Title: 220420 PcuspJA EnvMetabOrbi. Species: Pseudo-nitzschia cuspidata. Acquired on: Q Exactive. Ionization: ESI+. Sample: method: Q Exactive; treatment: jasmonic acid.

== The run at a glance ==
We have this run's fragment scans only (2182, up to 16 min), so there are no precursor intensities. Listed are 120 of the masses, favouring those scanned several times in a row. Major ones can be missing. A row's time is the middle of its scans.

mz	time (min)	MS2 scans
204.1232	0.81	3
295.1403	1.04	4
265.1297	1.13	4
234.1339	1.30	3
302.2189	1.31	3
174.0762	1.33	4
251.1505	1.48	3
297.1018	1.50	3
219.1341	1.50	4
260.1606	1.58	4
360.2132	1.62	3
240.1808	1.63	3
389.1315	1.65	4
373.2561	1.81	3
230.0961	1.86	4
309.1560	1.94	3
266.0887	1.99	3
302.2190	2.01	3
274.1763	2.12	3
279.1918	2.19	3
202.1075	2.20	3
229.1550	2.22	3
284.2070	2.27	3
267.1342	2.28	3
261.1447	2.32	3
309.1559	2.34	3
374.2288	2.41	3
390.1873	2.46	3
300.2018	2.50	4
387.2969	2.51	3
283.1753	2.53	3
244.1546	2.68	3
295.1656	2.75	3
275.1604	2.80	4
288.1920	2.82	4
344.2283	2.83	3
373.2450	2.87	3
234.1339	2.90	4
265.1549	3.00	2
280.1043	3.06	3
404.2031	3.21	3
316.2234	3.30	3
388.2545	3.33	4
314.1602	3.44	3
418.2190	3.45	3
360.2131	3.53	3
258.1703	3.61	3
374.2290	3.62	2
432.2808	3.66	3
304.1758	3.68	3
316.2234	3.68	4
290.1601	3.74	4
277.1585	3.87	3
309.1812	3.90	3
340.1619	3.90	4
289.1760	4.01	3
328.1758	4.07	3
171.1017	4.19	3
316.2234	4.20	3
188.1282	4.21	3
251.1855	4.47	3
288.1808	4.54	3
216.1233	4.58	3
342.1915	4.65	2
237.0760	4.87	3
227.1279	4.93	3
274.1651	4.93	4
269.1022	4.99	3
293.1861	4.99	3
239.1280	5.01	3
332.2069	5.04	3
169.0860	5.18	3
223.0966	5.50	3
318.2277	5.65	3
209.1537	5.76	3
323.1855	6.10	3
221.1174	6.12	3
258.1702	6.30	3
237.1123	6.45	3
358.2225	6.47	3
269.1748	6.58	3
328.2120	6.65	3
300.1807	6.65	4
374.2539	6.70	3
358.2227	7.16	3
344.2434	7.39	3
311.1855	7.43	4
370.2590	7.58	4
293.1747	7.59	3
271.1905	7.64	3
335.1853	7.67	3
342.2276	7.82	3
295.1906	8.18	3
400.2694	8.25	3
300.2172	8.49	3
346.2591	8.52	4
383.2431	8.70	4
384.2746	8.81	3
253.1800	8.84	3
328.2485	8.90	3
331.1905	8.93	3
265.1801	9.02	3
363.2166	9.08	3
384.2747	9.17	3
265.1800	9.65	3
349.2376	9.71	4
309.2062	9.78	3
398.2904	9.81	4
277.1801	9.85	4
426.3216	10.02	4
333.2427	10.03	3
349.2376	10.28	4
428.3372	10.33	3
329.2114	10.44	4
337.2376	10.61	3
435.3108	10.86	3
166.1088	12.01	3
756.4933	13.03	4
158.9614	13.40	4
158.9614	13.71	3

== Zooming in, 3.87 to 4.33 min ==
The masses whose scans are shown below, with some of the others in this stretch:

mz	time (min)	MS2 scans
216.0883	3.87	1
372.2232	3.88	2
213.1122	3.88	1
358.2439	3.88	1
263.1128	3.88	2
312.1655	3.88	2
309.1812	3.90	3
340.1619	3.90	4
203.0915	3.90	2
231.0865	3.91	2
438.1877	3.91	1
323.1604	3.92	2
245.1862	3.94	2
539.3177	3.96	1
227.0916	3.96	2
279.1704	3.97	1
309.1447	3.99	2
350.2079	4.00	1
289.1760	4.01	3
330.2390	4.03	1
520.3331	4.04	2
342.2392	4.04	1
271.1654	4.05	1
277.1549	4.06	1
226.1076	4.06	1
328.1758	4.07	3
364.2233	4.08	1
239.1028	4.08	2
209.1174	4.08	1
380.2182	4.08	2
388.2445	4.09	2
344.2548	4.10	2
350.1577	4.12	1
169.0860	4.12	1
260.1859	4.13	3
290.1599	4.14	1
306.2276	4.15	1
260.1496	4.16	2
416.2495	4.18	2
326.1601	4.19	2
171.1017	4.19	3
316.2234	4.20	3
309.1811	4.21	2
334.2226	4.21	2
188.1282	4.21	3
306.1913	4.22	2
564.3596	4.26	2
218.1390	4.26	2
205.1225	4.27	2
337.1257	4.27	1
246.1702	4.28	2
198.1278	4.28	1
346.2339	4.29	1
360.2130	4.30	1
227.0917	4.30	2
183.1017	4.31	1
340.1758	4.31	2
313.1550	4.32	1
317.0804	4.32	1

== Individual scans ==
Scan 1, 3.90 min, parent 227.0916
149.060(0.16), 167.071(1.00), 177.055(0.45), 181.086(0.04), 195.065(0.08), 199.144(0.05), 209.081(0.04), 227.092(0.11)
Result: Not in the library, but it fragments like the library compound (COCC(=O)c1c(O)cc(O)cc1O) offset by +28.0313 = +C2H4. (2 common, 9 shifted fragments) Ion C11H15O5+, neutral C11H14O5. The formula is firmer than the structure.
Peak assignments:
  149.060 C9H9O2+ (loss of C2H6O3)
  167.071 C9H11O3+ (loss of C2H4O2)
  177.055 C10H9O3+
  181.086 C10H13O3+ (loss of CH2O2)
  195.065 C10H11O4+ (loss of CH4O)
  209.081 C11H13O4+ (loss of H2O)
  227.092 precursor

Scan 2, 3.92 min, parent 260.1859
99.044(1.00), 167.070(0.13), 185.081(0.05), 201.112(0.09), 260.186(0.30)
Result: Composition C13H26NO4+; not identified further. (p = 1.00).
Structure candidates for C13H26NO4 [M]+, most likely first:
  [4-carboxy-3-(3-methylbutanoyloxy)butyl]-trimethylazanium, CC(C)CC(=O)OC(CC[N+](C)(C)C)CC(=O)O, p=0.08
  (4-carboxy-3-pentanoyloxybutyl)-trimethylazanium, CCCCC(=O)OC(CC[N+](C)(C)C)CC(=O)O, p=0.05
  not listed, p=0.87
Peak assignments:
  99.044 C5H7O2+
  201.112 C10H17O4+ (loss of C3H9N)
  260.186 precursor

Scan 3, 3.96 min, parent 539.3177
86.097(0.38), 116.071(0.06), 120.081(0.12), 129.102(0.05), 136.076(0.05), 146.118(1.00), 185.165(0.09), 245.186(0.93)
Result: By mass alone: 146.118 C7H16NO2+, 136.076 C8H10NO+, 120.081 C8H10N+, 116.071 C5H10NO2+, 86.097 C5H12N+.

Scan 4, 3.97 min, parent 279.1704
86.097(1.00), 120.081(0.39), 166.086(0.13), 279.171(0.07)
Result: Tentatively H-Leu-Phe-OH, CC(C)CC(N)C(=O)NC(Cc1ccccc1)C(=O)O or a related isomer (C15H22N2O3, [M+H]+). (p = 0.53). Class: Carboxylic acids and derivatives.
Peak assignments:
  86.097 C5H12N+
  120.081 C8H10N+
  166.086 C9H12NO2+
  279.171 precursor

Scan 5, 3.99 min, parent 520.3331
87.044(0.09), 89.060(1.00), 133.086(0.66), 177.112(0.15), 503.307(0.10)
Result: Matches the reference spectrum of undecaethylene glycol. Formula C22H46O12, ion [M+NH4]+, structure OCCOCCOCCOCCOCCOCCOCCOCCOCCOCCOCCO. Isomers are not excluded. Class: Organic oxygen compounds / Organooxygen compounds.
Peak assignments:
  87.044 C4H7O2+
  89.060 C4H9O2+ from *CCOCCO
  177.112 C8H17O4+ from *CCOCCOCCOCCO
  503.307 C22H47O12+ (loss of NH3)

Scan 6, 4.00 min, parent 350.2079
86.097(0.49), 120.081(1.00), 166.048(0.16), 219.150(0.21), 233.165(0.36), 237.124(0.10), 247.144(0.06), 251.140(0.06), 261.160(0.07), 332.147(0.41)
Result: Ion C18H28N3O4+, likely [M+H]+ of C18H27N3O4; structure open. (p = 0.96).
Structure candidates for C18H27N3O4 [M+H]+, most likely first:
  Leu-Phe-Ala, CC(C)CC(N)C(=O)NC(Cc1ccccc1)C(=O)NC(C)C(=O)O, p=0.06
  Phe-Leu-Ala, CC(C)CC(NC(=O)C(N)Cc1ccccc1)C(=O)NC(C)C(=O)O, p=0.04
  not listed, p=0.90
Peak assignments:
  86.097 C5H12N+
  120.081 C8H10N+
  219.150 C13H19N2O+
  233.165 C14H21N2O+
  237.124 C12H17N2O3+
  247.144 C14H19N2O2+
  251.140 C13H19N2O3+ (loss of C5H9NO)
  261.160 C15H21N2O2+ (loss of C3H7NO2)

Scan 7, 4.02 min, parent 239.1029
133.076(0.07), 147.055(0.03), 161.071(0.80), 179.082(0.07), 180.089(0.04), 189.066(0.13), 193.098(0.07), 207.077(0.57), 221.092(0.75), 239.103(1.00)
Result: Ion C11H15N2O4+, likely [M+H]+ of C11H14N2O4; structure open. (p = 0.99).
Structure candidates for C11H14N2O4 [M+H]+, most likely first:
  3-[5-(3-methoxy-3-oxopropyl)pyrazin-2-yl]propanoic acid, COC(=O)CCc1cnc(CCC(=O)O)cn1, p=0.18
  not listed, p=0.82
Peak assignments:
  133.076 C8H9N2+
  147.055 C8H7N2O+ (loss of C3H8O3)
  161.071 C9H9N2O+ (loss of C2H6O3)
  179.082 C9H11N2O2+ (loss of C2H4O2)
  189.066 C10H9N2O2+
  193.098 C10H13N2O2+ (loss of CH2O2)
  207.077 C10H11N2O3+ (loss of CH4O)
  221.092 C11H13N2O3+ (loss of H2O)
  239.103 precursor

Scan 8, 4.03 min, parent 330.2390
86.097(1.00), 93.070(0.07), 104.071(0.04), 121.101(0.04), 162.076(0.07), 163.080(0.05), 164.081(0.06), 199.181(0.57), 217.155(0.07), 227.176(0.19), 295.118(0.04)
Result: Ion C16H32N3O4+, likely [M+H]+ of C16H31N3O4; structure open. (p = 0.95).
Peak assignments:
  86.097 C5H12N+
  93.070 C7H9+
  104.071 C4H10NO2+
  162.076 C6H12NO4+
  199.181 C11H23N2O+
  217.155 C10H21N2O3+
  227.176 C12H23N2O2+

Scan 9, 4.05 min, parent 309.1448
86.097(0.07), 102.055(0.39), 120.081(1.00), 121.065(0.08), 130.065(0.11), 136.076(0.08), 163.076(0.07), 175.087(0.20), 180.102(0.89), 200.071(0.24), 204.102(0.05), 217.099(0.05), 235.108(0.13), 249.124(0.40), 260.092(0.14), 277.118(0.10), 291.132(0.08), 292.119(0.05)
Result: Ion C15H21N2O5+, likely [M+H]+ of C15H20N2O5; structure open. (p = 0.98). Class: Carboxylic acids and derivatives.
Structure candidates for C15H20N2O5 [M+H]+, most likely first:
  COC(=O)CC(N)C(=O)NC(Cc1ccccc1)C(=O)OC, p=0.49
  not listed, p=0.51
Peak assignments:
  86.097 C5H12N+
  102.055 C4H8NO2+
  120.081 C8H10N+
  121.065 C8H9O+
  130.065 C9H8N+
  136.076 C8H10NO+
  163.076 C10H11O2+
  175.087 C10H11N2O+
  180.102 C10H14NO2+
  200.071 C12H10NO2+
  204.102 C12H14NO2+
  235.108 C12H15N2O3+ (loss of C3H6O2)
  249.124 C13H17N2O3+ (loss of C2H4O2)
  260.092 C14H14NO4+
  277.118 C14H17N2O4+ (loss of CH4O)
  292.119 C15H18NO5+ (loss of NH3)

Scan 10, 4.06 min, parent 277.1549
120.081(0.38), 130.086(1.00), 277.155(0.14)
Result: Ion C15H21N2O3+, likely [M+H]+ of C15H20N2O3; structure open. (p = 0.92). Class: Carboxylic acids and derivatives.
Structure candidates for C15H20N2O3 [M+H]+, most likely first:
  COC(=O)C1CCCN1C(=O)C(N)Cc1ccccc1 (in silico), p=0.15
  COC(=O)NC(C(=O)N1CCc2ccccc21)C(C)C, p=0.04
  not listed, p=0.81
Peak assignments:
  120.081 C8H10N+
  130.086 C6H12NO2+
  277.155 precursor

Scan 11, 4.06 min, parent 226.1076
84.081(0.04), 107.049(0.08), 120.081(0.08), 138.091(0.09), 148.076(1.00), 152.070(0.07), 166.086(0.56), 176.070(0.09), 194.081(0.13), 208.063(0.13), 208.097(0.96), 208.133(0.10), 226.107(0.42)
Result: Ion C11H16NO4+, likely [M+H]+ of C11H15NO4; structure open. (p = 0.83).
Peak assignments:
  84.081 C5H10N+
  107.049 C7H7O+
  120.081 C8H10N+
  138.091 C8H12NO+ (loss of C3H4O3)
  148.076 C9H10NO+ (loss of C2H6O3)
  152.070 C8H10NO2+ (loss of C3H6O2)
  166.086 C9H12NO2+ (loss of C2H4O2)
  176.070 C10H10NO2+
  194.081 C10H12NO3+ (loss of CH4O)
  208.097 C11H14NO3+ (loss of H2O)
  226.107 precursor

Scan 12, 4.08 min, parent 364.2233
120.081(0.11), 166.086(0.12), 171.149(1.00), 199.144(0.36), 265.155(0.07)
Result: Likely Val-Val-Phe, CC(C)C(N)C(=O)NC(C(=O)NC(Cc1ccccc1)C(=O)O)C(C)C or a close isomer (C19H29N3O4, [M+H]+). (p = 0.73). Class: Polypeptides.
Peak assignments:
  120.081 C8H10N+
  166.086 C9H12NO2+
  171.149 C9H19N2O+
  199.144 C10H19N2O2+
  265.155 C14H21N2O3+ (loss of C5H9NO)

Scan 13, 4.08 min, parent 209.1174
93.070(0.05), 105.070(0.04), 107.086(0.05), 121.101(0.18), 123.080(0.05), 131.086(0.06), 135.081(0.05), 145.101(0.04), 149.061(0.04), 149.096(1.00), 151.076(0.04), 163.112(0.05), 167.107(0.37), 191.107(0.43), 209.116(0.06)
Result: Composition C12H17O3+; not identified further. (p = 1.00).
Peak assignments:
  93.070 C7H9+
  105.070 C8H9+
  107.086 C8H11+
  131.086 C10H11+ (loss of C2H6O3)
  135.081 C9H11O+ (loss of C3H6O2)
  145.101 C11H13+ (loss of CH2O2 + H2O)
  149.061 C9H9O2+ (loss of C3H8O)
  149.096 C10H13O+ (loss of C2H4O2)
  151.076 C9H11O2+ (loss of C3H6O)
  163.112 C11H15O+ (loss of CH2O2)
  167.107 C10H15O2+ (loss of C2H2O)
  191.107 C12H15O2+ (loss of H2O)
  209.116 precursor

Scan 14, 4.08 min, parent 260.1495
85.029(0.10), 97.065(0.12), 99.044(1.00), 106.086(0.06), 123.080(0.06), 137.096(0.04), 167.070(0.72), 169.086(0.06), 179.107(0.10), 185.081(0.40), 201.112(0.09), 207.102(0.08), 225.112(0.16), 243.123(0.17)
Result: Composition C12H22NO5+; not identified further. (p = 1.00).
Peak assignments:
  85.029 C4H5O2+
  97.065 C6H9O+
  99.044 C5H7O2+
  167.070 C9H11O3+
  169.086 C9H13O3+ (loss of C3H9NO2)
  179.107 C11H15O2+
  185.081 C9H13O4+ (loss of C3H9NO)
  201.112 C10H17O4+ (loss of C2H5NO)
  207.102 C12H15O3+ (loss of 2 H2O + NH3)
  225.112 C12H17O4+ (loss of H2O + NH3)
  243.123 C12H19O5+ (loss of NH3)

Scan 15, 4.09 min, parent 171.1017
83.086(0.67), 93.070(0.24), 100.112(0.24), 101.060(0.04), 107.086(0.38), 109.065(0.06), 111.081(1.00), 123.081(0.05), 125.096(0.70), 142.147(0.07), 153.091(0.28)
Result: Composition C9H15O3+; not identified further. (p = 1.00). Class: Lactones.
Peak assignments:
  83.086 C6H11+ (loss of C3H4O3)
  93.070 C7H9+ (loss of C2H6O3)
  101.060 C5H9O2+ (loss of C4H6O)
  107.086 C8H11+ (loss of CH2O2 + H2O)
  109.065 C7H9O+ (loss of C2H6O2)
  111.081 C7H11O+ (loss of C2H4O2)
  125.096 C8H13O+ (loss of CH2O2)
  153.091 C9H13O2+ (loss of H2O)

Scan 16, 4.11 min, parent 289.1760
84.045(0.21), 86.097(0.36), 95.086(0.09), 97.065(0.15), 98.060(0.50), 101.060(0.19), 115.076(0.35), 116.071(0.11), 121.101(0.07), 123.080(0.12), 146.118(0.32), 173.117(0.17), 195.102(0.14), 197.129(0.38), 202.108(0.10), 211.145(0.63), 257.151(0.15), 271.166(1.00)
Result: Ion C13H25N2O5+, likely [M+H]+ of C13H24N2O5; structure open. (p = 0.95). Class: Carboxylic acids and derivatives.
Structure candidates for C13H24N2O5 [M+H]+, most likely first:
  COC(=O)CCC(N)C(=O)NC(CC(C)C)C(=O)OC (in silico), p=0.13
  not listed, p=0.87
Peak assignments:
  84.045 C4H6NO+
  86.097 C5H12N+
  95.086 C7H11+
  97.065 C6H9O+
  98.060 C5H8NO+
  101.060 C5H9O2+
  115.076 C6H11O2+
  116.071 C5H10NO2+
  146.118 C7H16NO2+
  173.117 C9H17O3+
  195.102 C11H15O3+
  197.129 C10H17N2O2+ (loss of C3H8O3)
  202.108 C9H16NO4+ (loss of C4H9NO)
  211.145 C11H19N2O2+ (loss of C2H6O3)
  257.151 C12H21N2O4+ (loss of CH4O)
  271.166 C13H23N2O4+ (loss of H2O)

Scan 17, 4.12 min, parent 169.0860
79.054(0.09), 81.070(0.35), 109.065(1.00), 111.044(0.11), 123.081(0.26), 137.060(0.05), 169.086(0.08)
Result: Composition C9H13O3+; not identified further. (p = 1.00).
Peak assignments:
  79.054 C6H7+ (loss of C3H6O3)
  81.070 C6H9+ (loss of C3H4O3)
  109.065 C7H9O+ (loss of C2H4O2)
  111.044 C6H7O2+ (loss of C3H6O)
  137.060 C8H9O2+ (loss of CH4O)
  169.086 precursor

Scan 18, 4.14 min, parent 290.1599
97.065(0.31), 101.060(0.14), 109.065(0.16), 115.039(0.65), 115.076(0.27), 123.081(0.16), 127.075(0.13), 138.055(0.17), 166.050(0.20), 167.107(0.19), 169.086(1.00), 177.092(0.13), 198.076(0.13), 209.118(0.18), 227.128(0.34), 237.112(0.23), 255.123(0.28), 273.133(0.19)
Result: Composition C13H24NO6+; not identified further. (p = 0.98).
Peak assignments:
  97.065 C6H9O+
  101.060 C5H9O2+
  109.065 C7H9O+
  115.039 C5H7O3+
  115.076 C6H11O2+
  127.075 C7H11O2+
  167.107 C10H15O2+
  169.086 C9H13O3+
  177.092 C11H13O2+
  209.118 C12H17O3+
  227.128 C12H19O4+ (loss of CH5NO2)
  237.112 C13H17O4+ (loss of 2 H2O + NH3)
  255.123 C13H19O5+ (loss of H2O + NH3)
  273.133 C13H21O6+ (loss of NH3)

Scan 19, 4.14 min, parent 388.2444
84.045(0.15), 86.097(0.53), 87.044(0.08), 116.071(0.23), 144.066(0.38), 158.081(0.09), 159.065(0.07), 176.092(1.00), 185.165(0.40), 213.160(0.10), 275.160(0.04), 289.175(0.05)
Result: Ion C18H34N3O6+, likely [M+H]+ of C18H33N3O6; structure open. (p = 0.99). Class: Polypeptides.
Peak assignments:
  84.045 C4H6NO+
  86.097 C5H12N+
  87.044 C4H7O2+
  116.071 C5H10NO2+
  144.066 C6H10NO3+
  158.081 C7H12NO3+
  159.065 C7H11O4+
  176.092 C7H14NO4+
  185.165 C10H21N2O+
  213.160 C11H21N2O2+
  275.160 C12H23N2O5+
  289.175 C13H25N2O5+ (loss of C5H9NO)

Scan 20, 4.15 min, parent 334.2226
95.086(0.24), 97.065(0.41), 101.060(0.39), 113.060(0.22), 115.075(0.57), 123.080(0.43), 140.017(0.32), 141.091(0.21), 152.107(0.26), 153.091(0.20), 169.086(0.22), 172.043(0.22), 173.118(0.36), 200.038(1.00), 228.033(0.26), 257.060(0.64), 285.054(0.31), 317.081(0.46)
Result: Best ion formula, uncertain: C16H32NO6+. (p = 0.56).
Peak assignments:
  95.086 C7H11+
  97.065 C6H9O+
  101.060 C5H9O2+
  113.060 C6H9O2+
  115.075 C6H11O2+
  141.091 C8H13O2+
  152.107 C9H14NO+
  153.091 C9H13O2+
  169.086 C9H13O3+
  173.118 C9H17O3+

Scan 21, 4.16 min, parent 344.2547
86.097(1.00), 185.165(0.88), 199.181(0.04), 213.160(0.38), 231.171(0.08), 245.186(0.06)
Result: Tentatively Val-Leu-Ile, CCC(C)C(NC(=O)C(CC(C)C)NC(=O)C(N)C(C)C)C(=O)O or a related isomer (C17H33N3O4, [M+H]+). (p = 0.51). Class: Polypeptides.
Peak assignments:
  86.097 C5H12N+
  185.165 C10H21N2O+
  199.181 C11H23N2O+
  213.160 C11H21N2O2+
  231.171 C11H23N2O3+
  245.186 C12H25N2O3+ (loss of C5H9NO)

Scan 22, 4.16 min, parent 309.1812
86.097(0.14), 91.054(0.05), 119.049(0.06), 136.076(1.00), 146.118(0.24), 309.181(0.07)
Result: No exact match. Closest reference: H-Tyr-Leu-OH, CC(C)CC(NC(=O)C(N)Cc1ccc(O)cc1)C(=O)O ([M+H]+ 295.1652), shifted by +14.0157 (+CH2). 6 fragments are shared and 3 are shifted. Likely C16H24N2O4, observed as [M+H]+. Suggests one more CH2 (methylated form or homolog).
Peak assignments:
  86.097 C5H12N+
  91.054 C7H7+
  119.049 C8H7O+
  136.076 C8H10NO+
  146.118 C7H16NO2+
  309.181 precursor

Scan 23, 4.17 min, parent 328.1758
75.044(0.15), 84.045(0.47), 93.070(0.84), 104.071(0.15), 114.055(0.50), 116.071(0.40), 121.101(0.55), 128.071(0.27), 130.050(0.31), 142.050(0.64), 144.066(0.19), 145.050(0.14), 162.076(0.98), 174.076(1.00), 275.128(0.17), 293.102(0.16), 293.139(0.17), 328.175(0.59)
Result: Composition C16H26NO6+; not identified further. (p = 1.00). Class: Carboxylic acids and derivatives.
Peak assignments:
  75.044 C3H7O2+
  84.045 C4H6NO+
  93.070 C7H9+
  104.071 C4H10NO2+
  114.055 C5H8NO2+
  116.071 C5H10NO2+
  128.071 C6H10NO2+
  130.050 C5H8NO3+
  142.050 C6H8NO3+
  144.066 C6H10NO3+
  145.050 C6H9O4+
  162.076 C6H12NO4+
  174.076 C7H12NO4+
  275.128 C16H19O4+ (loss of 2 H2O + NH3)
  293.139 C16H21O5+ (loss of H2O + NH3)
  328.175 precursor

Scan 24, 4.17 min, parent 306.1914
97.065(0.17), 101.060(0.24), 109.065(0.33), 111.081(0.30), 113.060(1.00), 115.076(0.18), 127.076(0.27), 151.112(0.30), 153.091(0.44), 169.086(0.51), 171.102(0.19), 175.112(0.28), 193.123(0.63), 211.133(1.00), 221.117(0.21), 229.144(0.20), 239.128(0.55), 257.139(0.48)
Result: Best ion formula, uncertain: C14H28NO6+. (p = 0.81).
Peak assignments:
  97.065 C6H9O+
  101.060 C5H9O2+
  109.065 C7H9O+
  111.081 C7H11O+
  113.060 C6H9O2+
  115.076 C6H11O2+
  127.076 C7H11O2+
  151.112 C10H15O+
  153.091 C9H13O2+
  171.102 C9H15O3+
  175.112 C12H15O+
  193.123 C12H17O2+
  211.133 C12H19O3+
  221.117 C13H17O3+
  229.144 C12H21O4+ (loss of C2H7NO2)
  239.128 C13H19O4+
  257.139 C13H21O5+

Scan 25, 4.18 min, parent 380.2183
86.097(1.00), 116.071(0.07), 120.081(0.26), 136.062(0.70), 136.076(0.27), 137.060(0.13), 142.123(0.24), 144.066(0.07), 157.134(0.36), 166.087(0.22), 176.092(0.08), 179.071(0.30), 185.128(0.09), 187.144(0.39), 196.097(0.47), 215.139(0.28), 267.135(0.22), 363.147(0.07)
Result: Ion C19H30N3O5+, likely [M+H]+ of C19H29N3O5; structure open. (p = 0.95). Class: Polypeptides.
Peak assignments:
  86.097 C5H12N+
  116.071 C5H10NO2+
  120.081 C8H10N+
  136.076 C8H10NO+
  137.060 C8H9O2+
  142.123 C8H16NO+
  144.066 C6H10NO3+
  157.134 C8H17N2O+
  166.087 C9H12NO2+
  176.092 C7H14NO4+
  179.071 C10H11O3+
  185.128 C9H17N2O2+
  187.144 C9H19N2O2+
  196.097 C10H14NO3+
  215.139 C10H19N2O3+
  267.135 C13H19N2O4+

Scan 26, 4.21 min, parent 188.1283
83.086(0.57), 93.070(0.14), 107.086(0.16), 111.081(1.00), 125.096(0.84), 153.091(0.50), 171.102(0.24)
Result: Composition C9H18NO3+; not identified further. (p = 1.00). Class: Lactones.
Peak assignments:
  83.086 C6H11+
  93.070 C7H9+
  107.086 C8H11+
  111.081 C7H11O+ (loss of C2H7NO2)
  125.096 C8H13O+ (loss of CH5NO2)
  153.091 C9H13O2+ (loss of H2O + NH3)
  171.102 C9H15O3+ (loss of NH3)

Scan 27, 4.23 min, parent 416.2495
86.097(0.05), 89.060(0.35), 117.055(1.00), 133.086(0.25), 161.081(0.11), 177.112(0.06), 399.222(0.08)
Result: Tentatively COC(=O)COCCOCCOCCOCCOCCOCCOCCO or a related isomer (C17H34O10, [M+NH4]+). (p = 0.52). Class: Carboxylic acids and derivatives.
Structure candidates for C17H34O10 [M+NH4]+, most likely first:
  COC(=O)COCCOCCOCCOCCOCCOCCOCCO, p=0.38
  not listed, p=0.62
Peak assignments:
  89.060 C4H9O2+
  117.055 C5H9O3+
  161.081 C7H13O4+
  177.112 C8H17O4+
  399.222 C17H35O10+ (loss of NH3)

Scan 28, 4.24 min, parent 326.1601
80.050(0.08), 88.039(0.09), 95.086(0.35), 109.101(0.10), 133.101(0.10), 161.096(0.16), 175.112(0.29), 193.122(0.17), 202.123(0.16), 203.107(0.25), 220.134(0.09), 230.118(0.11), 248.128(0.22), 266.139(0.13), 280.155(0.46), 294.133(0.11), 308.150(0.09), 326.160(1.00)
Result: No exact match. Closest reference: 3-Pyrrolidineacetic acid, 2-carboxy-4-[(1Z,3E,5R)-5-carboxy-1-methyl-1,3-hexadien-1-yl]-, (2S,3S,4S)-, CC(=CC=CC(C)C(=O)O)C1CNC(C(=O)O)C1CC(=O)O ([M+H]+ 312.1442), shifted by +14.0157 (+CH2). 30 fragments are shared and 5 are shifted. Ion C16H24NO6+, neutral C16H23NO6. Probably one more CH2 (methylated form or homolog); the site is not known. The formula is firmer than the structure.
Peak assignments:
  80.050 C5H6N+
  88.039 C3H6NO2+
  95.086 C7H11+
  109.101 C8H13+
  161.096 C11H13O+
  175.112 C12H15O+
  193.122 C12H17O2+
  202.123 C13H16NO+
  203.107 C13H15O2+
  220.134 C13H18NO2+
  230.118 C14H16NO2+
  248.128 C14H18NO3+ (loss of C2H6O3)
  266.139 C14H20NO4+ (loss of C2H4O2)
  280.155 C15H22NO4+ (loss of CH2O2)
  294.133 C15H20NO5+ (loss of CH4O)
  308.150 C16H22NO5+ (loss of H2O)
  326.160 precursor

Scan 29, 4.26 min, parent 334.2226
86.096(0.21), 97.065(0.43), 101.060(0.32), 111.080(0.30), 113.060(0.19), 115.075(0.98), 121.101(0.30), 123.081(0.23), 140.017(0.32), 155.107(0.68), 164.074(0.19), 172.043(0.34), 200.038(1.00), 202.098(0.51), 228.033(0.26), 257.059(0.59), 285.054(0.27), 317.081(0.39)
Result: Best ion formula, uncertain: C16H32NO6+. (p = 0.56).
Peak assignments:
  86.096 C5H12N+
  97.065 C6H9O+
  101.060 C5H9O2+
  111.080 C7H11O+
  113.060 C6H9O2+
  115.075 C6H11O2+
  155.107 C9H15O2+
  202.098 C13H14O2+•

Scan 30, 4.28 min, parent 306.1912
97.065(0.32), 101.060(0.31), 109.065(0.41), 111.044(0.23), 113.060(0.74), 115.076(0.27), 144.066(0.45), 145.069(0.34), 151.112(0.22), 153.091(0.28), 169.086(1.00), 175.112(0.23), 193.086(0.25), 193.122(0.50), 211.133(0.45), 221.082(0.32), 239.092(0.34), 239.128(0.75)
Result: Best ion formula, uncertain: C14H28NO6+. A better scan would help confirm this. (p = 0.79).
Peak assignments:
  97.065 C6H9O+
  101.060 C5H9O2+
  109.065 C7H9O+
  111.044 C6H7O2+
  113.060 C6H9O2+
  115.076 C6H11O2+
  144.066 C6H10NO3+
  151.112 C10H15O+
  153.091 C9H13O2+
  175.112 C12H15O+
  193.086 C11H13O3+
  193.122 C12H17O2+
  211.133 C12H19O3+
  239.128 C13H19O4+

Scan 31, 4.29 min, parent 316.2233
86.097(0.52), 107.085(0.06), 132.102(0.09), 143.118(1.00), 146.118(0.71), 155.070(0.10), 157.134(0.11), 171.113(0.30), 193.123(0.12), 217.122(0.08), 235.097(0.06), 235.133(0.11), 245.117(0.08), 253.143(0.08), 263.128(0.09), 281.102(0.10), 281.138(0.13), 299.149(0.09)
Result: Ion C15H30N3O4+, likely [M+H]+ of C15H29N3O4; structure open. (p = 0.90).
Peak assignments:
  86.097 C5H12N+
  107.085 C8H11+
  132.102 C6H14NO2+
  143.118 C7H15N2O+
  146.118 C7H16NO2+
  155.070 C8H11O3+
  157.134 C8H17N2O+
  171.113 C8H15N2O2+
  193.123 C12H17O2+

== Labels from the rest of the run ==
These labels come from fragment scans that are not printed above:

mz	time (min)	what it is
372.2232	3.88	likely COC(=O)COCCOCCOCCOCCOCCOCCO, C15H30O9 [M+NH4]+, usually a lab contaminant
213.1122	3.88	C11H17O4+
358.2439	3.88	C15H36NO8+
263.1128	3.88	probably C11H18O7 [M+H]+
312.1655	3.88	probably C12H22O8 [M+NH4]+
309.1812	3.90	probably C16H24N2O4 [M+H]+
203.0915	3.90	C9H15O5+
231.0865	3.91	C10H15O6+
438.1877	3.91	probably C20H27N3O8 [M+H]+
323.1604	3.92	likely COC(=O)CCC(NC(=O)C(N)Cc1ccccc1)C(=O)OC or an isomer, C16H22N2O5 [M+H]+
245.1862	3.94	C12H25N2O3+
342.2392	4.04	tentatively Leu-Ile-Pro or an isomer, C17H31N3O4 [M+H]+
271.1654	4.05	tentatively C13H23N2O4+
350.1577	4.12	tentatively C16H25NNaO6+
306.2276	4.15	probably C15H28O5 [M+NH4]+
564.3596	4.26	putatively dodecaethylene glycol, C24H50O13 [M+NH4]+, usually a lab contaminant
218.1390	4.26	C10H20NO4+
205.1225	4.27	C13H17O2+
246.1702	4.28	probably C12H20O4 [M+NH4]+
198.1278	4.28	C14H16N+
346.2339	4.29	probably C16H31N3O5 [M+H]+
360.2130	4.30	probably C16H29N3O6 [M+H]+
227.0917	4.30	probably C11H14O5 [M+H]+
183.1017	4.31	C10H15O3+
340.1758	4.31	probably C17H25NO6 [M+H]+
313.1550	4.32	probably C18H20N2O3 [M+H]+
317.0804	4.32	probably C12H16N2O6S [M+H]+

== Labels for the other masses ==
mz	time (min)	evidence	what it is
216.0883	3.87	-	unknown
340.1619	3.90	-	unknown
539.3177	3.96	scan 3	unknown
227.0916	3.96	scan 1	C11H15O5+
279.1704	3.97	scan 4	tentatively H-Leu-Phe-OH or an isomer, C15H22N2O3 [M+H]+
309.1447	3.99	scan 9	probably C15H20N2O5 [M+H]+
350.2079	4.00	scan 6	probably C18H27N3O4 [M+H]+
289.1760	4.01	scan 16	probably C13H24N2O5 [M+H]+
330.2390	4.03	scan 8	probably C16H31N3O4 [M+H]+
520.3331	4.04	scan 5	putatively undecaethylene glycol, C22H46O12 [M+NH4]+, usually a lab contaminant
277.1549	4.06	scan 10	probably C15H20N2O3 [M+H]+
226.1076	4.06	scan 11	probably C11H15NO4 [M+H]+
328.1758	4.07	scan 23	C16H26NO6+
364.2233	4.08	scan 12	likely Val-Val-Phe or an isomer, C19H29N3O4 [M+H]+
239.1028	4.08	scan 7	probably C11H14N2O4 [M+H]+
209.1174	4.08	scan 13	C12H17O3+
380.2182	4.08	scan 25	probably C19H29N3O5 [M+H]+
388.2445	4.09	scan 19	probably C18H33N3O6 [M+H]+
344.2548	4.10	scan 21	tentatively Val-Leu-Ile or an isomer, C17H33N3O4 [M+H]+
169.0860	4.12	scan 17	C9H13O3+
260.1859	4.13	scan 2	C13H26NO4+
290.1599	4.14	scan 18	C13H24NO6+
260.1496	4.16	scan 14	C12H22NO5+
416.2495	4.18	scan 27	tentatively COC(=O)COCCOCCOCCOCCOCCOCCOCCO or an isomer, C17H34O10 [M+NH4]+, usually a lab contaminant
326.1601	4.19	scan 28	probably C16H23NO6 [M+H]+
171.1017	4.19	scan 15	C9H15O3+
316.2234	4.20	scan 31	probably C15H29N3O4 [M+H]+
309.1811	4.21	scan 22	probably C16H24N2O4 [M+H]+
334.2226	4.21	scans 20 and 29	tentatively C16H32NO6+
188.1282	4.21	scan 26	C9H18NO3+
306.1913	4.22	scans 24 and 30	tentatively C14H28NO6+
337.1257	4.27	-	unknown